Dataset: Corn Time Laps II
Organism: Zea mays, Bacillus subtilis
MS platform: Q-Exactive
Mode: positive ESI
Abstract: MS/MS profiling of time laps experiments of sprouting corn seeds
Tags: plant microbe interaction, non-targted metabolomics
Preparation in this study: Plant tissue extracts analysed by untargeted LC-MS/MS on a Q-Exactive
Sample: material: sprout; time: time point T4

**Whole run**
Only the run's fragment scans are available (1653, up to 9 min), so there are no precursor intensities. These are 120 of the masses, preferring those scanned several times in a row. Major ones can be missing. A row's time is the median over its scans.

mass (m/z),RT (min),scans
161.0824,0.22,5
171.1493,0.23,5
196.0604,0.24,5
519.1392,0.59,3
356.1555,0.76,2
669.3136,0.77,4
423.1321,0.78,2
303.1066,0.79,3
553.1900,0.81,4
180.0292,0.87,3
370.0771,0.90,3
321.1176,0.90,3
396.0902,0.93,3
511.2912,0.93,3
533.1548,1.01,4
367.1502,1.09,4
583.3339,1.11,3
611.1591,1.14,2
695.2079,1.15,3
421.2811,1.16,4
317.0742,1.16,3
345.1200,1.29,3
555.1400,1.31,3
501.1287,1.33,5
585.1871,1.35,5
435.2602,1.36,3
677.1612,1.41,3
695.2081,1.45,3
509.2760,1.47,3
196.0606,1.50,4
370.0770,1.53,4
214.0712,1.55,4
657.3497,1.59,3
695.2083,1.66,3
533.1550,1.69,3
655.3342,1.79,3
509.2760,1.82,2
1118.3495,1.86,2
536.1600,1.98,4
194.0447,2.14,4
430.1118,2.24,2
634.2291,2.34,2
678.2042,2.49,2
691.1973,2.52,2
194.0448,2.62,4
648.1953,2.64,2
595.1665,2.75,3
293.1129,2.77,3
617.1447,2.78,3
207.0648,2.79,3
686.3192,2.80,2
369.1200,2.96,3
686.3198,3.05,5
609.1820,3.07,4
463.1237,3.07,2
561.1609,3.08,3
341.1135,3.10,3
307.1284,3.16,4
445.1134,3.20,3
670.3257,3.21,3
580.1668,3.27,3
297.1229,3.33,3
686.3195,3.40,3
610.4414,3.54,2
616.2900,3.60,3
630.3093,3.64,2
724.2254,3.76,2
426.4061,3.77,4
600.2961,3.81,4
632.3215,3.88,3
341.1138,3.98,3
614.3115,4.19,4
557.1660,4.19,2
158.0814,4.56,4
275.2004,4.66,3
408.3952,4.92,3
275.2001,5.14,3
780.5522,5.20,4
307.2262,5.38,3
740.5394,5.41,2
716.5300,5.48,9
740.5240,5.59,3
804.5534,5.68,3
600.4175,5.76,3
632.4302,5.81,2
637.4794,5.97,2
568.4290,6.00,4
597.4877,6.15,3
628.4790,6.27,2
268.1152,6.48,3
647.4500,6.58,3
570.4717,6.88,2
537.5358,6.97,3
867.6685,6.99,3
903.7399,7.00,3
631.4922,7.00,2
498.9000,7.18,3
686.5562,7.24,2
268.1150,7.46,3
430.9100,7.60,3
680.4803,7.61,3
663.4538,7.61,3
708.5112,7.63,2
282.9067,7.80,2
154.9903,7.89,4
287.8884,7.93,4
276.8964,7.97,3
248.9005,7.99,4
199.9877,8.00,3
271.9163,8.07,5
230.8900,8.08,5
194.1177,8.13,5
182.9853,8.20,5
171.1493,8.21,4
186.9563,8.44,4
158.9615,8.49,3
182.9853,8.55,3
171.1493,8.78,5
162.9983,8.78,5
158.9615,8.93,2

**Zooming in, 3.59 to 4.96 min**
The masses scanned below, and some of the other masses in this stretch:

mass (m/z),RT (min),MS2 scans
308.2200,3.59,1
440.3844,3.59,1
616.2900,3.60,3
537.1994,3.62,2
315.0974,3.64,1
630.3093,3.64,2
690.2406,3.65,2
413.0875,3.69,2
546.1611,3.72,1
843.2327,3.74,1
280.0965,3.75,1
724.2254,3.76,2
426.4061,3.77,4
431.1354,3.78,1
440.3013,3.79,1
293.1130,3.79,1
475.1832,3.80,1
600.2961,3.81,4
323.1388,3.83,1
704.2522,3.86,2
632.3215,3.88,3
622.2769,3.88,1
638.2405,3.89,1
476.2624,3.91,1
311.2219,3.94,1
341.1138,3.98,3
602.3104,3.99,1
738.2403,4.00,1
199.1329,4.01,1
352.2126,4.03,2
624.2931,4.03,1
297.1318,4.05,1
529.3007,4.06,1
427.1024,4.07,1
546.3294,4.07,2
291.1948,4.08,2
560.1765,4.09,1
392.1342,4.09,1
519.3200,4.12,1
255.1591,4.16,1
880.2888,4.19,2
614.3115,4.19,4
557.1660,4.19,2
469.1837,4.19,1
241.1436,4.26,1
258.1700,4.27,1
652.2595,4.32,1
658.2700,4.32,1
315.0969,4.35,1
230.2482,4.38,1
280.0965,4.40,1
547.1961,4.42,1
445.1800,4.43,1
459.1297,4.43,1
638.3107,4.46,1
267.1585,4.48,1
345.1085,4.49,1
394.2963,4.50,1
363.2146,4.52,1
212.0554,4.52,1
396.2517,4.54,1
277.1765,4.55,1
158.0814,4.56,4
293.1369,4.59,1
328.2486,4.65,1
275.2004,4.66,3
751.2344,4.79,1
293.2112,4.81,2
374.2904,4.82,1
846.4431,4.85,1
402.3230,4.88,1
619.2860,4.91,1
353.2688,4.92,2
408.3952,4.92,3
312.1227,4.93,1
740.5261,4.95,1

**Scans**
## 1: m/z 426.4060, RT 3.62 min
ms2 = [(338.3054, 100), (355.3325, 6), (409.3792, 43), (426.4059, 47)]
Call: Likely formula C25H51N3O2 ([M+H]+, ion C25H52N3O2+). (p = 0.91).
Candidates for C25H51N3O2 [M+H]+, with the chance of each: CCCCCCCCCC(=O)CCCCCCCC(=O)NCCCNCCCCN (in silico) 9% | CCCCCCCCCCC(=O)CCCCCCC(=O)NCCCNCCCCN (in silico) 4% | something else 87%
Fragment ions: 338.3054 C21H40NO2+ (loss of C4H12N2) | 355.3325 C21H43N2O2+ (loss of C4H9N) | 409.3792 C25H49N2O2+ (loss of NH3) | 426.4059 C25H52N3O2+ (precursor)

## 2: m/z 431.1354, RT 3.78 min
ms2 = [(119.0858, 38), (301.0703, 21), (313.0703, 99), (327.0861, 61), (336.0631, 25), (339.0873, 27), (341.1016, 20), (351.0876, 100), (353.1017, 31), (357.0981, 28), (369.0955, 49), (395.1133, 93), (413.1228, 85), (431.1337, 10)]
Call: Likely formula C22H22O9 ([M+H]+, ion C22H23O9+). (p = 0.99). Class: Flavonoids.
Candidates for C22H22O9 [M+H]+, with the chance of each: Alternanthin, COc1cc(-c2cc(=O)c3c(O)c(C4CC(O)C(O)C(C)O4)c(O)cc3o2)ccc1O 16% | Torosaflavone B, COc1ccc(-c2cc(=O)c3c(O)c(C4CC(O)C(O)C(C)O4)c(O)cc3o2)cc1O 6% | something else 78%
Fragment ions: 119.0858 C9H11+ | 301.0703 C16H13O6+ (loss of C6H10O3) | 313.0703 C17H13O6+ (loss of C5H10O3) | 327.0861 C18H15O6+ (loss of C4H8O3) | 336.0631 C19H12O6+• | 339.0873 C19H15O6+ (loss of C3H8O3) | 341.1016 C19H17O6+ (loss of C3H6O3) | 351.0876 C20H15O6+ | 353.1017 C20H17O6+ (loss of C2H6O3) | 357.0981 C19H17O7+ (loss of C3H6O2) | 369.0955 C20H17O7+ (loss of C2H6O2) | 395.1133 C22H19O7+ (loss of 2 H2O) | 413.1228 C22H21O8+ (loss of H2O) | 431.1337 C22H23O9+ (precursor)

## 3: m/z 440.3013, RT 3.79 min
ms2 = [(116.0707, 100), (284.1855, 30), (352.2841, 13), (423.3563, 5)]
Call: Ion formula probably C24H42NO6+. (p = 0.74).
Fragment ions: 116.0707 C5H10NO2+ | 284.1855 C15H26NO4+ (loss of C9H16O2) | 352.2841 C21H38NO3+ (loss of C3H4O3)

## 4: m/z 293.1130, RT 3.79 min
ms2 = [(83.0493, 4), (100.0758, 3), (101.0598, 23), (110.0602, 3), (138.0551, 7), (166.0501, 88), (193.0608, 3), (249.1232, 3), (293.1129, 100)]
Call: Formula only (level 4): ion C14H17N2O5+; adduct uncertain.
Fragment ions: 83.0493 C5H7O+ | 101.0598 C5H9O2+ (loss of C9H8N2O3) | 138.0551 C7H8NO2+ (loss of C7H9NO3) | 166.0501 C8H8NO3+ (loss of C6H9NO2) | 293.1129 C14H17N2O5+ (precursor)

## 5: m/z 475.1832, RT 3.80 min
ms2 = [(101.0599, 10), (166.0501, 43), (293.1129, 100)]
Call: Small ions: 101.0599 C5H9O2+. Tentative formulas, best first: C25H28N2NaO6+ 0.11. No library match.

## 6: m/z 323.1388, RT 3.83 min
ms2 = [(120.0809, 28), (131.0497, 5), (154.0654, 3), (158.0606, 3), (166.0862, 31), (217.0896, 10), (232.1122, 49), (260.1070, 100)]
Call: Ion formula probably C19H19N2O3+. (p = 0.70).
Fragment ions: 120.0809 C8H10N+ | 131.0497 C9H7O+ (loss of C10H12N2O2) | 166.0862 C9H12NO2+ (loss of C10H7NO) | 217.0896 C16H11N+• | 232.1122 C17H14N+ (loss of C2H5NO3) | 260.1070 C18H14NO+ (loss of CH5NO2)

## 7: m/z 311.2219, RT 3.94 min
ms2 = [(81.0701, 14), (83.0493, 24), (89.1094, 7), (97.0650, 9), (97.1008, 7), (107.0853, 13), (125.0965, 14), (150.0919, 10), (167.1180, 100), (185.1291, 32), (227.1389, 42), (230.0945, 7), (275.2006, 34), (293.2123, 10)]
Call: The ion is C18H31O4+. A better scan would help confirm this. Some main peaks are unassigned, so the spectrum may be mixed.

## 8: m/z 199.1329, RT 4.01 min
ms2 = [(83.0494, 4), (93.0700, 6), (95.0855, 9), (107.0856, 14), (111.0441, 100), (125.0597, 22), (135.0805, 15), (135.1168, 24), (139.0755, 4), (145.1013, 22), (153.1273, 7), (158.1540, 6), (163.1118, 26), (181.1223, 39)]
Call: The ion is C11H19O3+. (p = 1.00).
Fragment ions: 83.0494 C5H7O+ (loss of C6H12O2) | 93.0700 C7H9+ (loss of C4H10O3) | 95.0855 C7H11+ (loss of C4H8O3) | 107.0856 C8H11+ (loss of C3H8O3) | 111.0441 C6H7O2+ (loss of C5H12O) | 125.0597 C7H9O2+ (loss of C4H10O) | 135.0805 C9H11O+ | 135.1168 C10H15+ (loss of CH2O2 + H2O) | 139.0755 C8H11O2+ (loss of C3H8O) | 145.1013 C11H13+ (loss of 3 H2O) | 153.1273 C10H17O+ (loss of CH2O2) | 163.1118 C11H15O+ (loss of 2 H2O) | 181.1223 C11H17O2+ (loss of H2O)

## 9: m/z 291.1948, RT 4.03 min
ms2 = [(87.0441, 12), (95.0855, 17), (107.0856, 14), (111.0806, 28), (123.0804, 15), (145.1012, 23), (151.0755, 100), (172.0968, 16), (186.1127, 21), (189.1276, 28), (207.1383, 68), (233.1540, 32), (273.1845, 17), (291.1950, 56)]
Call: The ion is C18H27O3+. (p = 0.99).
Fragment ions: 87.0441 C4H7O2+ | 95.0855 C7H11+ (loss of C11H16O3) | 107.0856 C8H11+ (loss of C10H16O3) | 111.0806 C7H11O+ (loss of C11H16O2) | 123.0804 C8H11O+ (loss of C10H16O2) | 145.1012 C11H13+ (loss of C7H14O3) | 151.0755 C9H11O2+ (loss of C9H16O) | 189.1276 C13H17O+ (loss of C5H10O2) | 207.1383 C13H19O2+ (loss of C5H8O) | 233.1540 C15H21O2+ (loss of C3H6O) | 273.1845 C18H25O2+ (loss of H2O) | 291.1950 C18H27O3+ (precursor)

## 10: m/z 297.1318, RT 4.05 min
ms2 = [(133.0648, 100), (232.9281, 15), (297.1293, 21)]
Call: Likely formula C15H20O6 ([M+H]+, ion C15H21O6+). (p = 0.91).
Fragment ions: 133.0648 C9H9O+ (loss of C6H12O5)

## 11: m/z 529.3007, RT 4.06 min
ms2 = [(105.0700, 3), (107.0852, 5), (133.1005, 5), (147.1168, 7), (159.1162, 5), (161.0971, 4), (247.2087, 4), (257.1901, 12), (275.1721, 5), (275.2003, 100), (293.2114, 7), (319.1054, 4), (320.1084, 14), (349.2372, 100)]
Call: Likely formula C27H44O10 ([M+H]+, ion C27H45O10+). (p = 0.95). Class: Fatty Acyls.
Candidates for C27H44O10 [M+H]+, with the chance of each: CCC=CCC1C(=O)C=CC1CCCCCCCC(=O)OCC(O)COC1OC(CO)C(O)C(O)C1O 13% | something else 87%
Fragment ions: 107.0852 C8H11+ | 133.1005 C10H13+ | 147.1168 C11H15+ | 159.1162 C12H15+ | 257.1901 C18H25O+ | 275.2003 C18H27O2+ | 293.2114 C18H29O3+ | 349.2372 C21H33O4+ (loss of C6H12O6)

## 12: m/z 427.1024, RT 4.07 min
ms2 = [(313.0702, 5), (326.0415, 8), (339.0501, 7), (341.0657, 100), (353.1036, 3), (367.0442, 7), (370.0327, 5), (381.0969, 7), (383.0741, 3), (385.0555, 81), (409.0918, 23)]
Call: The ion is C22H19O9+. (p = 0.99).
Fragment ions: 313.0702 C17H13O6+ (loss of C5H6O3) | 339.0501 C18H11O7+ (loss of C4H8O2) | 341.0657 C18H13O7+ (loss of C4H6O2) | 367.0442 C19H11O8+ (loss of C3H8O) | 381.0969 C21H17O7+ (loss of CH2O2) | 385.0555 C19H13O9+ (loss of C3H6) | 409.0918 C22H17O8+ (loss of H2O)

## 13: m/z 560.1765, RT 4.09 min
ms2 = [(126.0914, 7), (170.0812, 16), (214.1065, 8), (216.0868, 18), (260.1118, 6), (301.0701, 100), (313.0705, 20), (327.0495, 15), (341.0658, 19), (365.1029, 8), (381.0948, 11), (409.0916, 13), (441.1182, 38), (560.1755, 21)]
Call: Ion formula probably C27H30NO12+. (p = 0.81).
Fragment ions: 126.0914 C7H12NO+ | 170.0812 C8H12NO3+ | 214.1065 C10H16NO4+ | 216.0868 C9H14NO5+ | 301.0701 C16H13O6+ | 313.0705 C17H13O6+ | 327.0495 C17H11O7+ | 341.0658 C18H13O7+ | 365.1029 C21H17O6+ (loss of C6H13NO6) | 409.0916 C22H17O8+ (loss of C5H13NO4) | 441.1182 C23H21O9+ (loss of C4H9NO3) | 560.1755 C27H30NO12+ (precursor)

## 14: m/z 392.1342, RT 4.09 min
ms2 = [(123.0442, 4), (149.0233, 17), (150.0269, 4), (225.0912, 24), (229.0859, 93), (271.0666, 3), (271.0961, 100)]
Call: Ion formula probably C19H22NO8+. (p = 0.71).
Fragment ions: 149.0233 C8H5O3+ | 225.0912 C15H13O2+ (loss of C4H9NO6) | 229.0859 C14H13O3+ (loss of C5H9NO5) | 271.0961 C16H15O4+ (loss of C3H7NO4)

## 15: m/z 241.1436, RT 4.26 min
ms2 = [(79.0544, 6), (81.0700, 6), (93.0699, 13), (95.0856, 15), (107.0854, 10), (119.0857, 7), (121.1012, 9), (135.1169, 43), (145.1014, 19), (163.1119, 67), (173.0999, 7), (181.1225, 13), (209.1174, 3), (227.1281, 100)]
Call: Likely formula C13H20O4 ([M+H]+, ion C13H21O4+). (p = 0.99).
Fragment ions: 79.0544 C6H7+ (loss of C7H14O4) | 81.0700 C6H9+ (loss of C7H12O4) | 93.0699 C7H9+ (loss of C6H12O4) | 95.0856 C7H11+ (loss of C6H10O4) | 107.0854 C8H11+ (loss of C5H10O4) | 119.0857 C9H11+ (loss of C4H10O4) | 121.1012 C9H13+ (loss of C4H8O4) | 135.1169 C10H15+ (loss of C3H6O4) | 145.1014 C11H13+ | 163.1119 C11H15O+ (loss of C2H6O3) | 181.1225 C11H17O2+ (loss of C2H4O2) | 227.1281 C12H19O4+ (loss of CH2)

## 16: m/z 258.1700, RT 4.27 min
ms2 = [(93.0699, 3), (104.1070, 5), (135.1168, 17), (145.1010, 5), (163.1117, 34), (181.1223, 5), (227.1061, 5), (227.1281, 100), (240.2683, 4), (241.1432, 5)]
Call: Comes out with scan 15, and the two masses fit one molecule, C13H20O4, as [M+H]+ there and [M+NH4]+ here. The ion is then C13H24NO4+.
Fragment ions: 135.1168 C10H15+ (loss of C3H9NO4) | 145.1010 C11H13+ | 163.1117 C11H15O+ | 181.1223 C11H17O2+ (loss of C2H7NO2) | 227.1281 C12H19O4+ (loss of CH5N) | 241.1432 C13H21O4+ (loss of NH3)

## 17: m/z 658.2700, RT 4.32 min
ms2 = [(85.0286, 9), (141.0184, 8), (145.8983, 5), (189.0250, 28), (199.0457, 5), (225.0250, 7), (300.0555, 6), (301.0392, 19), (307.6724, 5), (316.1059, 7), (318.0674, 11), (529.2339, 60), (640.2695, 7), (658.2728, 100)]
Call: Small ions: 141.0184 C6H5O4+, 85.0286 C4H5O2+. No confident formula. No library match.

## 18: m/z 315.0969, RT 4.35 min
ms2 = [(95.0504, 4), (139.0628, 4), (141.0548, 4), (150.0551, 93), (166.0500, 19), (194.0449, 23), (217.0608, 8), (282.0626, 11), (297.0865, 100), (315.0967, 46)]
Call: Level 4: C16H14N2O5 | [M+H]+.
Fragment ions: 150.0551 C8H8NO2+ (loss of C8H7NO3) | 166.0500 C8H8NO3+ (loss of C8H7NO2) | 194.0449 C9H8NO4+ (loss of C7H7NO) | 217.0608 C11H9N2O3+ (loss of C5H6O2) | 282.0626 C15H10N2O4+• | 297.0865 C16H13N2O4+ (loss of H2O) | 315.0967 C16H15N2O5+ (precursor)

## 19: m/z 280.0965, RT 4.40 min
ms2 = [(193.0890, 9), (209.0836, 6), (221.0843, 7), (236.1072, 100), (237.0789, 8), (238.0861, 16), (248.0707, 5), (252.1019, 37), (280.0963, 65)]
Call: Ion formula probably C17H14NO3+. (p = 0.69).
Fragment ions: 236.1072 C16H14NO+ (loss of CO2) | 238.0861 C15H12NO2+ (loss of C2H2O) | 248.0707 C16H10NO2+ (loss of CH4O) | 252.1019 C16H14NO2+ (loss of CO) | 280.0963 C17H14NO3+ (precursor)

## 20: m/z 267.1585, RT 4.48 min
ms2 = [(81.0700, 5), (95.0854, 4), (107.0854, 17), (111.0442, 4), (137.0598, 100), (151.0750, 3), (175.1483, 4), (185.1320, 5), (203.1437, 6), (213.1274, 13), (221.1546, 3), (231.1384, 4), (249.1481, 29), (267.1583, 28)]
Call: The ion is C15H23O4+. (p = 1.00).
Fragment ions: 81.0700 C6H9+ (loss of C9H14O4) | 107.0854 C8H11+ (loss of C7H12O4) | 111.0442 C6H7O2+ (loss of C9H16O2) | 137.0598 C8H9O2+ (loss of C7H14O2) | 175.1483 C13H19+ (loss of C2H4O4) | 185.1320 C14H17+ | 203.1437 C14H19O+ (loss of CH2O2 + H2O) | 213.1274 C15H17O+ (loss of 3 H2O) | 249.1481 C15H21O3+ (loss of H2O) | 267.1583 C15H23O4+ (precursor)

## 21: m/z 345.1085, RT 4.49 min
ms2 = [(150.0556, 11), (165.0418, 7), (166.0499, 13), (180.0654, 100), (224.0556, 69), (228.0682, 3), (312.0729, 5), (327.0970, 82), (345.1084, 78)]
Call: C17H17N2O6+ fits the precursor's mass; [M+H]+ of C17H16N2O6. Structure not assigned.
Fragment ions: 150.0556 C8H8NO2+ (loss of C9H9NO4) | 166.0499 C8H8NO3+ (loss of C9H9NO3) | 180.0654 C9H10NO3+ (loss of C8H7NO3) | 224.0556 C10H10NO5+ (loss of C7H7NO) | 327.0970 C17H15N2O5+ (loss of H2O) | 345.1084 C17H17N2O6+ (precursor)

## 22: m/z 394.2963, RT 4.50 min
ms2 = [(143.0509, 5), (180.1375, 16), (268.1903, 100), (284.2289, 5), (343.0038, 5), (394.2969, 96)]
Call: Tentative formulas, best first: C23H40NO4+ 0.18. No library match.

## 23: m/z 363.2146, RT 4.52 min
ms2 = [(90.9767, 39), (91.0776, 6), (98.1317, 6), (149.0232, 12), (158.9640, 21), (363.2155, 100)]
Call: Ion formula probably C19H32NaO5+. Another ion of the same compound would help confirm this.

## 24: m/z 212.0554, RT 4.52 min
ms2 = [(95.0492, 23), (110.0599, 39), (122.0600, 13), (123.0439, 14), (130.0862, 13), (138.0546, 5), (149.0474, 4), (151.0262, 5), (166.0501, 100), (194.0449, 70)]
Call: [M+H]+ of C9H9NO5, probably DIMBOA, COc1ccc2c(c1)OC(O)C(=O)N2O. (p = 0.80). Class: Benzoxazines.
Candidates for C9H9NO5 [M+H]+, with the chance of each: DIMBOA, COc1ccc2c(c1)OC(O)C(=O)N2O 80% | something else 20%
Fragment ions: 95.0492 C6H7O+ (loss of C3H3NO4) | 110.0599 C6H8NO+ (loss of C3H2O4) | 122.0600 C7H8NO+ (loss of C2H2O4) | 123.0439 C7H7O2+ (loss of C2H3NO3) | 138.0546 C7H8NO2+ (loss of C2H2O3) | 166.0501 C8H8NO3+ (loss of CH2O2) | 194.0449 C9H8NO4+ (loss of H2O)

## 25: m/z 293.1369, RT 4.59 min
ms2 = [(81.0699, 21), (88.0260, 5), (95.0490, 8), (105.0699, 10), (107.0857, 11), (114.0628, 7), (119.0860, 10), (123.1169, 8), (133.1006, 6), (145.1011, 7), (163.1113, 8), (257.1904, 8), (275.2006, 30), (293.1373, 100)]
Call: Likely formula C14H22O5 ([M+Na]+, ion C14H22NaO5+). Another ion of the same compound would help confirm this. (p = 0.77).
Fragment ions: 81.0699 C6H9+ | 95.0490 C6H7O+ (loss of C8H15NaO4) | 105.0699 C8H9+ (loss of C6H13NaO5) | 107.0857 C8H11+ (loss of C6H11NaO5) | 119.0860 C9H11+ (loss of C5H11NaO5) | 123.1169 C9H15+ (loss of C5H7NaO5) | 133.1006 C10H13+ (loss of C4H9NaO5) | 145.1011 C11H13+ | 163.1113 C11H15O+ (loss of C3H7NaO4) | 293.1373 C14H22NaO5+ (precursor)

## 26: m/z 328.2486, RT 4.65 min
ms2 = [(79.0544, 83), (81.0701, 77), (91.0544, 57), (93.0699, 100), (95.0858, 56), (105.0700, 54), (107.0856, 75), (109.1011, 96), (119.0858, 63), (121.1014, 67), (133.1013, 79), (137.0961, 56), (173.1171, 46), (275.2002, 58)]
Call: The ion is C18H34NO4+. (p = 1.00).
Fragment ions: 79.0544 C6H7+ | 81.0701 C6H9+ | 91.0544 C7H7+ | 93.0699 C7H9+ | 95.0858 C7H11+ | 105.0700 C8H9+ | 107.0856 C8H11+ | 109.1011 C8H13+ | 119.0858 C9H11+ | 121.1014 C9H13+ | 133.1013 C10H13+ | 137.0961 C9H13O+ (loss of C9H21NO3) | 173.1171 C9H17O3+ (loss of C9H17NO) | 275.2002 C18H27O2+ (loss of 2 H2O + NH3)

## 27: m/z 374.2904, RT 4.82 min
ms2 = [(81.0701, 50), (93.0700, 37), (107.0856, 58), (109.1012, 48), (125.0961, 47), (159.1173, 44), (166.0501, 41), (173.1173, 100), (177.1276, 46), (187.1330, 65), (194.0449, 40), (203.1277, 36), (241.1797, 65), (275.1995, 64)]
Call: Likely formula C20H36O5 ([M+NH4]+, ion C20H40NO5+). (p = 0.93).
Fragment ions: 81.0701 C6H9+ | 93.0700 C7H9+ | 107.0856 C8H11+ | 109.1012 C8H13+ | 125.0961 C8H13O+ | 159.1173 C12H15+ | 173.1173 C9H17O3+ | 177.1276 C12H17O+ | 187.1330 C10H19O3+ (loss of C10H21NO2) | 203.1277 C10H19O4+ (loss of C10H21NO) | 241.1797 C14H25O3+ (loss of C6H15NO2)

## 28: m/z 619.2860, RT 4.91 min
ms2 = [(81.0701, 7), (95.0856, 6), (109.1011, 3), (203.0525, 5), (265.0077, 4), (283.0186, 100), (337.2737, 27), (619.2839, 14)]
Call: Lipid LPI 18:2 (C27H49O12P, [M+Na]+); chains and positions are not fixed. (p = 0.92).
Fragment ions: 81.0701 C6H9+ | 95.0856 C7H11+ | 203.0525 C6H12NaO6+ | 265.0077 C6H11NaO8P+ | 283.0186 C6H13NaO9P+ | 337.2737 C21H37O3+ | 619.2839 C27H49NaO12P+ (precursor)

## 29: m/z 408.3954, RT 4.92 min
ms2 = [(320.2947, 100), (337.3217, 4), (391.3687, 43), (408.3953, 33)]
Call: Likely formula C25H49N3O ([M+H]+, ion C25H50N3O+). (p = 0.99).
Fragment ions: 320.2947 C21H38NO+ (loss of C4H12N2) | 391.3687 C25H47N2O+ (loss of NH3) | 408.3953 C25H50N3O+ (precursor)

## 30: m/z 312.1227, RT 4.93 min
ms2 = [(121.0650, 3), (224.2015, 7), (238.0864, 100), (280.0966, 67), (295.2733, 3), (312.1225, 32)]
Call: Level 4: C18H18NO4+.
Fragment ions: 238.0864 C15H12NO2+ (loss of C3H6O2) | 280.0966 C17H14NO3+ (loss of CH4O) | 312.1225 C18H18NO4+ (precursor)

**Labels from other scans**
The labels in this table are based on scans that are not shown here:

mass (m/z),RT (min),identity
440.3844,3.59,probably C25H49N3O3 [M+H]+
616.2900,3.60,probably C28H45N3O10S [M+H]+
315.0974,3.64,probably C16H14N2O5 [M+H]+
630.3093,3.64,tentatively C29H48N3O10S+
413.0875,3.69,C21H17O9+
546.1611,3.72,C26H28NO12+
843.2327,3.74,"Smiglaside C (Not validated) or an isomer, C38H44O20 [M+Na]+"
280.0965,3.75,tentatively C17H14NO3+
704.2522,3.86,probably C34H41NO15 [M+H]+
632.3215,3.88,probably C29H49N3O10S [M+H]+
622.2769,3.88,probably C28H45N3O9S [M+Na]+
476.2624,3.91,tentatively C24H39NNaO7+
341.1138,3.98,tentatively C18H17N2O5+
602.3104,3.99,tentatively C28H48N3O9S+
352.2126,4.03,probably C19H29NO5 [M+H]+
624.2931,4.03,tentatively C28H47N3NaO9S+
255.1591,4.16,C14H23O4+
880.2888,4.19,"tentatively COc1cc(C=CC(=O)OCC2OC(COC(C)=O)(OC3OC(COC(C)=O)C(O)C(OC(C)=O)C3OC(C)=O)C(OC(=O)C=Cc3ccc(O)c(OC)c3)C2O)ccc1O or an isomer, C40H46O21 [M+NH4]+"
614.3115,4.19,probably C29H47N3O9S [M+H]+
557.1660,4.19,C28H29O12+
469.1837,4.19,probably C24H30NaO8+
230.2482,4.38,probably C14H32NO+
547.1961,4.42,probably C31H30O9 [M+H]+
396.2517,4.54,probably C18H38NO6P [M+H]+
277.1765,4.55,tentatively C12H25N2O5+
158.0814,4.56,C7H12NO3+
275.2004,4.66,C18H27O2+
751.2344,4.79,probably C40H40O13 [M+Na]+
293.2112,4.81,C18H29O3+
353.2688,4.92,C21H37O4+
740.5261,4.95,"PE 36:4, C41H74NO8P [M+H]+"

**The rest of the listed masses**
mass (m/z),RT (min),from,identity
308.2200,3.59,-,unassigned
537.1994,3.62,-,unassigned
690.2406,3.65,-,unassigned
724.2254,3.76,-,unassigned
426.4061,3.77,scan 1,probably C25H51N3O2 [M+H]+
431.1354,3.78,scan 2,probably C22H22O9 [M+H]+
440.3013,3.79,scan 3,tentatively C24H42NO6+
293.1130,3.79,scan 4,C14H17N2O5+
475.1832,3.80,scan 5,unassigned
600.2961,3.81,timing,probably [M+H]+ of the molecule that gives 622.2769 (C28H45N3O9S)
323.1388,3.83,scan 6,tentatively C19H19N2O3+
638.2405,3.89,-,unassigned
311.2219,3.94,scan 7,probably C18H31O4+ (the spectrum may be mixed)
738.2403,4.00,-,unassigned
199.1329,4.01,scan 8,C11H19O3+
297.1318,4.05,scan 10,probably C15H20O6 [M+H]+
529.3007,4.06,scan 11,probably C27H44O10 [M+H]+
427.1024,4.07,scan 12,C22H19O9+
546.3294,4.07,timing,probably [M+NH4]+ of the molecule that gives 529.3007 (C27H44O10)
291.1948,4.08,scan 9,C18H27O3+
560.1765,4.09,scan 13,tentatively C27H30NO12+
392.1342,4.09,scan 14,tentatively C19H22NO8+
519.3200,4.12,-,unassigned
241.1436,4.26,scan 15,probably C13H20O4 [M+H]+
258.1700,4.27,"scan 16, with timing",probably [M+NH4]+ of the molecule that gives 241.1436 (C13H20O4)
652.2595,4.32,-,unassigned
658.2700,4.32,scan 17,unassigned
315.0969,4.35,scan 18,probably C16H14N2O5 [M+H]+
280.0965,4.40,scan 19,tentatively C17H14NO3+
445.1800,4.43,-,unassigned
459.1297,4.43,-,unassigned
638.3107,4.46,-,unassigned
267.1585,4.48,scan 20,C15H23O4+
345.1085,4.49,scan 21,probably C17H16N2O6 [M+H]+
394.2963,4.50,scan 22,unassigned
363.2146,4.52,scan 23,tentatively C19H32NaO5+
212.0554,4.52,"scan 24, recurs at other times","likely DIMBOA, C9H9NO5 [M+H]+ (perhaps background, or a peak's tail)"
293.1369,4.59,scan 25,probably C14H22O5 [M+Na]+
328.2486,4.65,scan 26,C18H34NO4+
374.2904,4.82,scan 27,probably C20H36O5 [M+NH4]+
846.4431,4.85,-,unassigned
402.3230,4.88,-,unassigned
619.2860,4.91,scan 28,"LPI 18:2, C27H49O12P [M+Na]+"
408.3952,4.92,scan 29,probably C25H49N3O [M+H]+
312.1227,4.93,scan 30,C18H18NO4+

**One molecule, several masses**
- At 3.88 min, 2 masses probably come from one molecule, C28H45N3O9S: 622.2769 [M+Na]+ and 600.2961 [M+H]+.
- At 4.06 min, 2 masses probably come from one molecule, C27H44O10: 529.3007 [M+H]+ and 546.3294 [M+NH4]+.
- At 4.26 min, 2 masses probably come from one molecule, C13H20O4: 241.1436 [M+H]+ and 258.1700 [M+NH4]+.